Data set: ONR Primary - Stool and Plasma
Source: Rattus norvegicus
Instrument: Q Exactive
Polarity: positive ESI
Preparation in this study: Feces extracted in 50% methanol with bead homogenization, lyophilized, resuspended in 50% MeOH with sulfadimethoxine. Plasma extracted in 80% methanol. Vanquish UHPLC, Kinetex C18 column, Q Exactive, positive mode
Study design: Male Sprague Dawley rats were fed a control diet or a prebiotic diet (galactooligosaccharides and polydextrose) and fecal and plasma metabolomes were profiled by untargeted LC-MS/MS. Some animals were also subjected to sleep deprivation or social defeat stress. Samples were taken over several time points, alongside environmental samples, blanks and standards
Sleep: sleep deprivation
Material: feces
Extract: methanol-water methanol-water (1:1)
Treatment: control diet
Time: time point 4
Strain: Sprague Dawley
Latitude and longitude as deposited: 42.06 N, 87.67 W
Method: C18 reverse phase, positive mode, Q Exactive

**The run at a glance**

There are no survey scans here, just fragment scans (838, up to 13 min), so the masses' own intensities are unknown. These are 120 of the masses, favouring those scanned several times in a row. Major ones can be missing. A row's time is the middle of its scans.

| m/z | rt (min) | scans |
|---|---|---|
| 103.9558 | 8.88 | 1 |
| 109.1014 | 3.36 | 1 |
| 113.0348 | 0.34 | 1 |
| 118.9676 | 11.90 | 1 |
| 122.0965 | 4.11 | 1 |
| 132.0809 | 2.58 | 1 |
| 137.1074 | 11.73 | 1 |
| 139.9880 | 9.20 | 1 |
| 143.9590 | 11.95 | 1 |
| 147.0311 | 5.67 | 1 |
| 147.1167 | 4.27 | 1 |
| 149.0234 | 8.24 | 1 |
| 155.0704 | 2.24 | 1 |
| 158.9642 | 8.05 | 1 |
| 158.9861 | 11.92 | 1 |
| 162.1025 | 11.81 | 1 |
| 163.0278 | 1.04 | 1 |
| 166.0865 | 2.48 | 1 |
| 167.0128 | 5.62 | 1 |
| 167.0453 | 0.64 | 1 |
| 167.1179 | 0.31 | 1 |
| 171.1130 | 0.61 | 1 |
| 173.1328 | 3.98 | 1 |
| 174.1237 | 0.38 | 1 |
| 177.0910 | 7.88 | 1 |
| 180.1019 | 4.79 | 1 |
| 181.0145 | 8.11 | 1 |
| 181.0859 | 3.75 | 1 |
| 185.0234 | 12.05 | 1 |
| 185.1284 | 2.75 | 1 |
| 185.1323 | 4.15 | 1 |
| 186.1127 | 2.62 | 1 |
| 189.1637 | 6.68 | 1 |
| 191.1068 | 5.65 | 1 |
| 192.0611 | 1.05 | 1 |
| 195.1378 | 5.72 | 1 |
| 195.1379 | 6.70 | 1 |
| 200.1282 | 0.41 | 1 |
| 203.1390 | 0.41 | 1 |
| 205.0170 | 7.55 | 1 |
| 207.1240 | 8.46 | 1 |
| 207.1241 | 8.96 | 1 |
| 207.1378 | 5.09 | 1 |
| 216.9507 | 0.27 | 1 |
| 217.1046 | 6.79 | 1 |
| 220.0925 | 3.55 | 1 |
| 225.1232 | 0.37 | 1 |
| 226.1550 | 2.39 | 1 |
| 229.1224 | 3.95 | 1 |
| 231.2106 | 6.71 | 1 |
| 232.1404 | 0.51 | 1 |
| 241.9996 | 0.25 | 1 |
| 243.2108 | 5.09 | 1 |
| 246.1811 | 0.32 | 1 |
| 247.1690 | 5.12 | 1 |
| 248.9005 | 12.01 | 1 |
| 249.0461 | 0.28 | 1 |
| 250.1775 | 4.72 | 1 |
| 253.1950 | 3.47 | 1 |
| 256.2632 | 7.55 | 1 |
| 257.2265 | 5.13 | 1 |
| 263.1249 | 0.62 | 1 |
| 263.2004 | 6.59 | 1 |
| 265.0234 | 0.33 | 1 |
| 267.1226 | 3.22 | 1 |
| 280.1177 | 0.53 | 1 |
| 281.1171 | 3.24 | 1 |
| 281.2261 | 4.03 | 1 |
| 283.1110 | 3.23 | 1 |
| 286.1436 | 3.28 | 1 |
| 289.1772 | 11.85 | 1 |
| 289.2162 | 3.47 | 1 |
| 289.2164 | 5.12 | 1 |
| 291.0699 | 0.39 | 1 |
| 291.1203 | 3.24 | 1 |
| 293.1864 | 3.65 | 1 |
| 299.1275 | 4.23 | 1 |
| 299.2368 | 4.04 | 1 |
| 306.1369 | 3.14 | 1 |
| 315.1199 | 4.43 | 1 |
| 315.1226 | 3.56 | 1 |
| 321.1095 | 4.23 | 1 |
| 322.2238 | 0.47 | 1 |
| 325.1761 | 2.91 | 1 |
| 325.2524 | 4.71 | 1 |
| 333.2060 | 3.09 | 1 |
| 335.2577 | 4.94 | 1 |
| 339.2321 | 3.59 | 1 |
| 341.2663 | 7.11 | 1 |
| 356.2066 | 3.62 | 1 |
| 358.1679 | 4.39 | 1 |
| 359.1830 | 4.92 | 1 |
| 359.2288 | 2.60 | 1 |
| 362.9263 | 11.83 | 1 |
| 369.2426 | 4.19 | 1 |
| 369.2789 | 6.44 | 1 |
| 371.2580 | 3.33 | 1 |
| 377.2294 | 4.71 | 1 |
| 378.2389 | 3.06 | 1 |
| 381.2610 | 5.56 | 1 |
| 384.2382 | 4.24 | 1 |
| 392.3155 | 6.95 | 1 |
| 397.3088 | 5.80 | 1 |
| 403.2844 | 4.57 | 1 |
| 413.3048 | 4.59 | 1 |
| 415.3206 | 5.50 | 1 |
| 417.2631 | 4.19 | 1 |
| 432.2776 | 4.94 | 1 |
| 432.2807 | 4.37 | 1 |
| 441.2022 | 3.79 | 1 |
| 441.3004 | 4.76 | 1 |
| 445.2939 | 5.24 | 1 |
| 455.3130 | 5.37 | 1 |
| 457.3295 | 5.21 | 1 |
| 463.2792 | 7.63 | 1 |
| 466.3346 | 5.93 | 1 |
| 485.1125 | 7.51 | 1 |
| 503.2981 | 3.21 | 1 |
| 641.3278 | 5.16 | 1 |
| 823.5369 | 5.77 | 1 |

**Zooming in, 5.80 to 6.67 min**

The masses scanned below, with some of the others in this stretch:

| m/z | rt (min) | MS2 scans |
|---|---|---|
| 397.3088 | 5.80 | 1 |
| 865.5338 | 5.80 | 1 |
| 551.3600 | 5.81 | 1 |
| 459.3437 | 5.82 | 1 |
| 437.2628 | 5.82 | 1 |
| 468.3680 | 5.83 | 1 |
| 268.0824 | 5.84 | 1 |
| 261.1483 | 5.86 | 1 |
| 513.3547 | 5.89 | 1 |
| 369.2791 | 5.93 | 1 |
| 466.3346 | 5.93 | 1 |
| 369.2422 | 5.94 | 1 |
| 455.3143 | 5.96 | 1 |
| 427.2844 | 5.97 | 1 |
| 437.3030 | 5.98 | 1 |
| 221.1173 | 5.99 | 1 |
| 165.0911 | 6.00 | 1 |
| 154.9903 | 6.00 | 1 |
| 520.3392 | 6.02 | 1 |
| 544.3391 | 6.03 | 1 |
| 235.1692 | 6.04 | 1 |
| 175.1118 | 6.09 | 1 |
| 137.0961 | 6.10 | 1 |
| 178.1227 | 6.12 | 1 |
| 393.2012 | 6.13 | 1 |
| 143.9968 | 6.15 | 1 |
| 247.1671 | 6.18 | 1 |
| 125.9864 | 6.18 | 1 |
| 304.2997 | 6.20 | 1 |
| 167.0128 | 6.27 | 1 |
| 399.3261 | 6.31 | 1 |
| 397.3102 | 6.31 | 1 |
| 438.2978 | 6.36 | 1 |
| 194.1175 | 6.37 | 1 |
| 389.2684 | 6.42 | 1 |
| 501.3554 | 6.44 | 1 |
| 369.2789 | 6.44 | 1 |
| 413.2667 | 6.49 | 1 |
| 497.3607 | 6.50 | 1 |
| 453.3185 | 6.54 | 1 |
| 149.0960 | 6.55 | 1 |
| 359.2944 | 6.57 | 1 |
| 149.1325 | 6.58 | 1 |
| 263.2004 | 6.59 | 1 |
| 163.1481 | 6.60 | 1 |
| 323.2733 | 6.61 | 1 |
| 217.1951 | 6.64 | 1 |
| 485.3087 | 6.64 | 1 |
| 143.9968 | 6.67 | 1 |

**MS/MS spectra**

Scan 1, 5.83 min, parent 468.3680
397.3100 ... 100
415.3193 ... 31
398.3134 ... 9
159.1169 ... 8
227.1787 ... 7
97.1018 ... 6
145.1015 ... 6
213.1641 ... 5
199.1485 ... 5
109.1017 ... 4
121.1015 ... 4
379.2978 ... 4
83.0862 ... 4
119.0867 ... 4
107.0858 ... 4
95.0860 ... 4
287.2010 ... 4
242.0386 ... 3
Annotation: [M+NH4]+ of C27H46O5; probably trihydroxycholestanoic acid, CC(CCCC(C)C1CCC2C3C(O)CC4CC(O)CCC4(C)C3CC(O)C12C)C(=O)O or a near isomer. Likely class: Steroids and steroid derivatives.
Fragment ions:
- 97.1018 C7H13+
- 109.1017 C8H13+
- 121.1015 C9H13+
- 145.1015 C11H13+
- 159.1169 C12H15+
- 199.1485 C15H19+
- 213.1641 C16H21+
- 397.3100 C27H41O2+
Chance of each structure for C27H46O5 [M+NH4]+:
- trihydroxycholestanoic acid, CC(CCCC(C)C1CCC2C3C(O)CC4CC(O)CCC4(C)C3CC(O)C12C)C(=O)O: 0.43
- CCC1C(O)C2C(CC(O)C3(C)C(C(C)CC(C)C(=O)O)CCC23)C2(C)CCC(O)CC12: 0.09
- 3alpha,7alpha,24-trihydroxy-5beta-cholestan-26-oic acid, CC(CCC(O)C(C)C(=O)O)C1CCC2C3C(O)CC4CC(O)CCC4(C)C3CCC12C: 0.06
- 1beta,3alpha,7alpha-trihydroxy-5beta-cholestan-26-oic acid, CC(CCCC(C)C1CCC2C3C(O)CC4CC(O)CC(O)C4(C)C3CCC12C)C(=O)O: 0.05
- CCCC1C(O)C2C(CC(O)C3(C)C(C(C)CCC(=O)O)CCC23)C2(C)CCC(O)CC12: 0.05
- other: 0.32

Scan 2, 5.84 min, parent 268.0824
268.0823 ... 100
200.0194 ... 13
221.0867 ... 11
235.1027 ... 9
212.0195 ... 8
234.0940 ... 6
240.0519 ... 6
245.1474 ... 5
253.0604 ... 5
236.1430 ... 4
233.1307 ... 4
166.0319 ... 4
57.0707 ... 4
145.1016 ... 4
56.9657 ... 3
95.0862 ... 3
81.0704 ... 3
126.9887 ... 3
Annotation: Precursor loses C2H4 to 240.0519, C4H8 to 212.0195, C5H8 to 200.0194. Low-mass fragments fit 95.0862 C7H11+, 81.0704 C6H9+. No confident formula. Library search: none.

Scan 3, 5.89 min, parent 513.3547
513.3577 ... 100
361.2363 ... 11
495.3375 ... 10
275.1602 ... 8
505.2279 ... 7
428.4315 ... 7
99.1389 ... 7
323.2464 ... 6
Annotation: Ion formula probably C30H50NaO5+. This scan alone may not settle the call.

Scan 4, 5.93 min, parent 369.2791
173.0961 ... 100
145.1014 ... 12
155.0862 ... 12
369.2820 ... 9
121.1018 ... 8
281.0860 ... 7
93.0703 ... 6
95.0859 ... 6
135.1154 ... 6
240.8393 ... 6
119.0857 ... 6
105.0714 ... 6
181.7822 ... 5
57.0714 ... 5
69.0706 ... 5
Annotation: Ion formula probably C25H37O2+.
Fragment ions:
- 69.0706 C5H9+
- 93.0703 C7H9+
- 95.0859 C7H11+
- 119.0857 C9H11+
- 121.1018 C9H13+
- 145.1014 C11H13+
- 155.0862 C12H11+
- 173.0961 C12H13O+ (C13H24O lost)
- 369.2820 precursor
Chance of each structure for C25H36O2 [M+H]+:
- Variecolin, C=C(C)C1CCC2(C)CCC3(C)CC4C(C)CC(=O)C4C(C=O)=CCC3C12: 0.20
- C=CCCCCC1CC2C3CCc4cc(OC)ccc4C3CCC2(C)C1O: 0.05
- other: 0.75

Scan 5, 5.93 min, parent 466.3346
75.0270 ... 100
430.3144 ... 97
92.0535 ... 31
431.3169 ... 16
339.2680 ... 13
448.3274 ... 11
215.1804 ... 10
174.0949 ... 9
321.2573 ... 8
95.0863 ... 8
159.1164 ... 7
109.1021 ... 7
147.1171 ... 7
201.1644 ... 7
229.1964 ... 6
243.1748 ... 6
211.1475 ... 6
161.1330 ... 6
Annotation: [M+H]+ of C27H47NO3S; a weak lead is CSCCNC(=O)CCC(C)C1CCC2C3CCC4CC(O)CCC4(C)C3CC(O)C12C or something close to it. Likely class: Steroids and steroid derivatives.
Fragment ions:
- 75.0270 C3H7S+
- 92.0535 C3H10NS+
- 95.0863 C7H11+
- 109.1021 C8H13+
- 147.1171 C11H15+
- 159.1164 C12H15+
- 161.1330 C12H17+
- 174.0949 C8H16NOS+
- 201.1644 C15H21+
- 215.1804 C16H23+
- 229.1964 C17H25+
- 243.1748 C17H23O+
- 321.2573 C24H33+
- 339.2680 C24H35O+
- 430.3144 C27H44NOS+ (2 H2O lost)
Chance of each structure for C27H47NO3S [M+H]+:
- CSCCNC(=O)CCC(C)C1CCC2C3CCC4CC(O)CCC4(C)C3CC(O)C12C: 0.25
- CSCCNC(=O)CCC(C)C1CCC2C3C(O)CC4CC(O)CCC4(C)C3CCC12C: 0.19
- other: 0.56

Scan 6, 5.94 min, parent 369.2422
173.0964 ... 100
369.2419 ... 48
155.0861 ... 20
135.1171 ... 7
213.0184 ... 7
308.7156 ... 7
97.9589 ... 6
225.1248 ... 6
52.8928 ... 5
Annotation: Ion formula probably C24H33O3+.
Fragment ions:
- 135.1171 C10H15+
- 155.0861 C12H11+
- 173.0964 C12H13O+ (C12H20O2 lost)
- 369.2419 precursor
Chance of each structure for C24H32O3 [M+H]+:
- CCC(=O)OC12CCC3(CC1)C1CCc4cc(OC)ccc4C1CCC23C: 0.25
- CCC1CC2C3CCC4=CC(=O)C=CC4(C)C3=CCC2(C)C1(C)C(=O)CO: 0.14
- COC(=O)CC1C(C)(C)CCCC1(C)C1=C(C)C(c2ccccc2)CC1=O: 0.04
- other: 0.57

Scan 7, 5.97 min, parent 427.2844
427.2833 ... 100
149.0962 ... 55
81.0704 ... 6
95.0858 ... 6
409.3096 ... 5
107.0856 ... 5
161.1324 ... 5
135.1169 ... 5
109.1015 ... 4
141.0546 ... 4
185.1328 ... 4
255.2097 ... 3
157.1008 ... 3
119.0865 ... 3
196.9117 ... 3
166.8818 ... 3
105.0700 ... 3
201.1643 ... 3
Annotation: Ion formula probably C27H39O4+.
Fragment ions:
- 81.0704 C6H9+
- 95.0858 C7H11+
- 105.0700 C8H9+
- 107.0856 C8H11+
- 109.1015 C8H13+
- 119.0865 C9H11+
- 135.1169 C10H15+
- 141.0546 C7H9O3+
- 149.0962 C10H13O+
- 157.1008 C12H13+
- 161.1324 C12H17+
- 185.1328 C14H17+
- 201.1643 C15H21+
- 427.2833 precursor

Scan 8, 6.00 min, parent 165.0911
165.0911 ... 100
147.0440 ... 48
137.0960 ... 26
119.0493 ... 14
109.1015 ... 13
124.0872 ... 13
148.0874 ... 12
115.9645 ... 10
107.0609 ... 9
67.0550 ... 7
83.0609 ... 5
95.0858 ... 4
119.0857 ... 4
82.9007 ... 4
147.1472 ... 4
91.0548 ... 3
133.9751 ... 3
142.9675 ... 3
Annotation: The ion is C10H13O2+.

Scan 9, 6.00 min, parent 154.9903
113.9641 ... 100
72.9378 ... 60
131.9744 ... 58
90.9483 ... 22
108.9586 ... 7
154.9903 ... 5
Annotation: Reads as inorganic or metal-containing ion.

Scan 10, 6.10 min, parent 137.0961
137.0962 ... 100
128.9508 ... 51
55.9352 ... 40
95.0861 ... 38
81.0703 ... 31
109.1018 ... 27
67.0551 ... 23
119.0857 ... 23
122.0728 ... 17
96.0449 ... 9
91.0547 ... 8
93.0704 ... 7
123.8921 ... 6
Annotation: The ion is C9H13O+.
Fragment ions:
- 67.0551 C5H7+ (C4H6O lost)
- 81.0703 C6H9+ (C3H4O lost)
- 91.0547 C7H7+ (C2H6O lost)
- 93.0704 C7H9+ (C2H4O lost)
- 95.0861 C7H11+ (C2H2O lost)
- 109.1018 C8H13+ (CO lost)
- 119.0857 C9H11+ (H2O lost)
- 122.0728 C8H10O+•
- 137.0962 precursor

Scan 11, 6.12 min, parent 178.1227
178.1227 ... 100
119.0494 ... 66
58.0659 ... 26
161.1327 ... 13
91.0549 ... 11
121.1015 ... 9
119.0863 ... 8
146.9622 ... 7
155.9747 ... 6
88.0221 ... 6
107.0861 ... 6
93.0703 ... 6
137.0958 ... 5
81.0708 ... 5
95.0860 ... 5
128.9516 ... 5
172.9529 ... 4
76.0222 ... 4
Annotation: Ion C11H16NO+, likely [M]+ of C11H16NO; structure open.
Fragment ions:
- 58.0659 C3H8N+ (C8H8O lost)
- 81.0708 C6H9+ (C5H7NO lost)
- 91.0549 C7H7+ (C4H9NO lost)
- 93.0703 C7H9+ (C4H7NO lost)
- 95.0860 C7H11+ (C4H5NO lost)
- 107.0861 C8H11+ (C3H5NO lost)
- 119.0494 C8H7O+ (C3H9N lost)
- 119.0863 C9H11+ (C2H5NO lost)
- 121.1015 C9H13+ (C2H3NO lost)
- 137.0958 C9H13O+ (C2H3N lost)
- 178.1227 precursor
Chance of each structure for C11H16NO [M]+:
- (2-formylphenyl)methyl-trimethylazanium, C[N+](C)(C)Cc1ccccc1C=O: 0.35
- trimethyl(phenacyl)azanium, C[N+](C)(C)CC(=O)c1ccccc1: 0.14
- (3-formylphenyl)methyl-trimethylazanium, C[N+](C)(C)Cc1cccc(C=O)c1: 0.12
- (4-formylphenyl)methyl-trimethylazanium, C[N+](C)(C)Cc1ccc(C=O)cc1: 0.10
- other: 0.29

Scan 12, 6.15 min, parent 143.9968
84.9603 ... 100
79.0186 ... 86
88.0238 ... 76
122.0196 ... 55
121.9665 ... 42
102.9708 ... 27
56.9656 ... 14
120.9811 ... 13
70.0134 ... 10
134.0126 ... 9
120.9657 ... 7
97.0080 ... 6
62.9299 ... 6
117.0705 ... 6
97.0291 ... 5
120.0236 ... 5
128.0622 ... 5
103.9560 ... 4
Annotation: Low-mass fragments fit 97.0291 C5H5O2+, 79.0186 C5H3O+. No confident formula. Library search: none.

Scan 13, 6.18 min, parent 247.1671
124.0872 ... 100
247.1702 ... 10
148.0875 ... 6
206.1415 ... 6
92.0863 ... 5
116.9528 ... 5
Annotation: The ion at 124.0872 would be the monomer if this is a proton-bound dimer. Low-mass fragments fit 148.0875 C8H10N3+, 124.0872 C6H10N3+. No confident formula. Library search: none.

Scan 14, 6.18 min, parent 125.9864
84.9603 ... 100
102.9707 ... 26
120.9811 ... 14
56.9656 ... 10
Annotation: Reads as calcium adduct ion (CaC3H4NO2+).

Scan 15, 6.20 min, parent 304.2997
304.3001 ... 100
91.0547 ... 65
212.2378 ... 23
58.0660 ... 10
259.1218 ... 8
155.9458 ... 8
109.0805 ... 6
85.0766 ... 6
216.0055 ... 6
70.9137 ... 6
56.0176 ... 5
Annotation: The ion is C21H38N+. Likely class: Benzene and substituted derivatives. This scan alone may not settle the call.
Fragment ions:
- 58.0660 C3H8N+
- 91.0547 C7H7+
- 212.2378 C14H30N+ (C7H8 lost)
- 304.3001 precursor

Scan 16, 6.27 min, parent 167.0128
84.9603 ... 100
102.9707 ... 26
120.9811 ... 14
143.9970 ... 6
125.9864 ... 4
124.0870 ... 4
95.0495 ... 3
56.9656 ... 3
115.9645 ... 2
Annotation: Reads as inorganic or metal-containing ion.

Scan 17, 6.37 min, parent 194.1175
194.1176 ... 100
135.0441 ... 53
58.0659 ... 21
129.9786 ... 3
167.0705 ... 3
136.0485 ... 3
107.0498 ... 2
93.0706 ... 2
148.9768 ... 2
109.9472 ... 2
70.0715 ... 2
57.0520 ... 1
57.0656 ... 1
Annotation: Tentatively (4-carboxyphenyl)methyl-trimethylazanium, C[N+](C)(C)Cc1ccc(C(=O)O)cc1 (C11H16NO2, [M]+).
Fragment ions:
- 58.0659 C3H8N+ (C8H8O2 lost)
- 107.0498 C7H7O+ (C4H9NO lost)
- 135.0441 C8H7O2+ (C3H9N lost)
- 194.1176 precursor
Chance of each structure for C11H16NO2 [M]+:
- (4-carboxyphenyl)methyl-trimethylazanium, C[N+](C)(C)Cc1ccc(C(=O)O)cc1: 0.57
- (3-carboxyphenyl)methyl-trimethylazanium, C[N+](C)(C)Cc1cccc(C(=O)O)c1: 0.06
- other: 0.37

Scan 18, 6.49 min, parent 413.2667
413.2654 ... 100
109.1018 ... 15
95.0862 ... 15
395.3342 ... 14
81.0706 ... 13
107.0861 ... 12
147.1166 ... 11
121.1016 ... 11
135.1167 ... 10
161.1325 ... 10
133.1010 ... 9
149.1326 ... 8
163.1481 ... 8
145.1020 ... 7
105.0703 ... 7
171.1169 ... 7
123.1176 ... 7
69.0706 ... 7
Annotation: Ion C24H38NaO4+, likely [M+Na]+ of C24H38O4; structure open.
Fragment ions:
- 69.0706 C5H9+
- 81.0706 C6H9+
- 95.0862 C7H11+
- 105.0703 C8H9+
- 107.0861 C8H11+
- 109.1018 C8H13+
- 121.1016 C9H13+
- 123.1176 C9H15+
- 133.1010 C10H13+
- 135.1167 C10H15+
- 145.1020 C11H13+
- 147.1166 C11H15+
- 149.1326 C11H17+
- 161.1325 C12H17+
- 163.1481 C12H19+
- 171.1169 C13H15+
- 413.2654 precursor

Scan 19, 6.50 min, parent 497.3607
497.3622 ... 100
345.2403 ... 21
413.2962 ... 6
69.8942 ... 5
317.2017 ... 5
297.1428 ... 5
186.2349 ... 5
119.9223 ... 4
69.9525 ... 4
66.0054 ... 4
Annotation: Ion formula probably C30H50NaO4+. This scan alone may not settle the call.

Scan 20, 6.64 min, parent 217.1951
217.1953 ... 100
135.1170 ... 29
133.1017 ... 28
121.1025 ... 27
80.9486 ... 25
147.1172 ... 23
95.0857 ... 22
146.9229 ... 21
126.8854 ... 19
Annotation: Ion formula probably C16H25+.
Fragment ions:
- 95.0857 C7H11+ (C9H14 lost)
- 121.1025 C9H13+ (C7H12 lost)
- 133.1017 C10H13+ (C6H12 lost)
- 135.1170 C10H15+ (C6H10 lost)
- 147.1172 C11H15+ (C5H10 lost)
- 217.1953 precursor

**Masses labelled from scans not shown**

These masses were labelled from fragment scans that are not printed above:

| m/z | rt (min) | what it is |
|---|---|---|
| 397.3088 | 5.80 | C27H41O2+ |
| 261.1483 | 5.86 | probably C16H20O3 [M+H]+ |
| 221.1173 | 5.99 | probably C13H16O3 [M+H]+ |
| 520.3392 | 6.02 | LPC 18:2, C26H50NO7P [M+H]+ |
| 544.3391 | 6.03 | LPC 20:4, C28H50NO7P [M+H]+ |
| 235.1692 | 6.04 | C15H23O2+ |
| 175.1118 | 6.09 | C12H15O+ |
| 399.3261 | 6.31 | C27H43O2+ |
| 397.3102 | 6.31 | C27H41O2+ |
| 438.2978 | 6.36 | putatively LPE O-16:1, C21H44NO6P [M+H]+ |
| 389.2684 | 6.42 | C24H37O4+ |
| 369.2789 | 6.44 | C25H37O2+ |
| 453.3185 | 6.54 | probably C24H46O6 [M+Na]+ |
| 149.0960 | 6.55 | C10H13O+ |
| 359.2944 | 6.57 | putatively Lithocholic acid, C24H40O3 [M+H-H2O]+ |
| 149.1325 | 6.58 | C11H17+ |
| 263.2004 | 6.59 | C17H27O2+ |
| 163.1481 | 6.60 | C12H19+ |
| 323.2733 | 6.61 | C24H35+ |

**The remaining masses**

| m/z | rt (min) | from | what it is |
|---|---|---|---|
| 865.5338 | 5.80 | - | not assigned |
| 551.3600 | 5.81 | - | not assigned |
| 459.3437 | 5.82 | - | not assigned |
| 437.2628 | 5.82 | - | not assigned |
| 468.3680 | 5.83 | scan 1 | likely trihydroxycholestanoic acid or an isomer, C27H46O5 [M+NH4]+ |
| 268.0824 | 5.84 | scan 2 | not assigned |
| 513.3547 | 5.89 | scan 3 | tentatively C30H50NaO5+ |
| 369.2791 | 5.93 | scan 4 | tentatively C25H37O2+ |
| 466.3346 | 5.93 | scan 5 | tentatively CSCCNC(=O)CCC(C)C1CCC2C3CCC4CC(O)CCC4(C)C3CC(O)C12C or an isomer, C27H47NO3S [M+H]+ |
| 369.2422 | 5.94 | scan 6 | tentatively C24H33O3+ |
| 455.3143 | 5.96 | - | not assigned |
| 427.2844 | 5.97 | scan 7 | tentatively C27H39O4+ |
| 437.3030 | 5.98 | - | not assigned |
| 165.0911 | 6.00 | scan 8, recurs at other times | probably C10H13O2+ (perhaps background, or a peak's tail) |
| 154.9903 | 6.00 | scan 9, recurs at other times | probably an inorganic or metal-containing ion (perhaps background, or a peak's tail) |
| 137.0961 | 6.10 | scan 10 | C9H13O+ |
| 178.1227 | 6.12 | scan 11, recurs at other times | probably C11H16NO [M]+ (perhaps background, or a peak's tail) |
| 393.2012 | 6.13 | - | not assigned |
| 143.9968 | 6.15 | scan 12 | not assigned |
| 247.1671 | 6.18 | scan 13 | not assigned |
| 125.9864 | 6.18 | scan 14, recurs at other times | probably a calcium adduct ion (perhaps background, or a peak's tail) |
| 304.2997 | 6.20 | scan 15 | probably C21H38N+ |
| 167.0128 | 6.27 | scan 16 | probably an inorganic or metal-containing ion |
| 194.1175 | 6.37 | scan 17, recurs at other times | tentatively (4-carboxyphenyl)methyl-trimethylazanium, C11H16NO2 [M]+, usually a lab contaminant (perhaps background, or a peak's tail) |
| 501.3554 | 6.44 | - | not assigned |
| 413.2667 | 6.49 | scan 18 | probably C24H38O4 [M+Na]+ |
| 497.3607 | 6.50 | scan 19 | tentatively C30H50NaO4+ |
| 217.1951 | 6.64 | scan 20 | tentatively C16H25+ |
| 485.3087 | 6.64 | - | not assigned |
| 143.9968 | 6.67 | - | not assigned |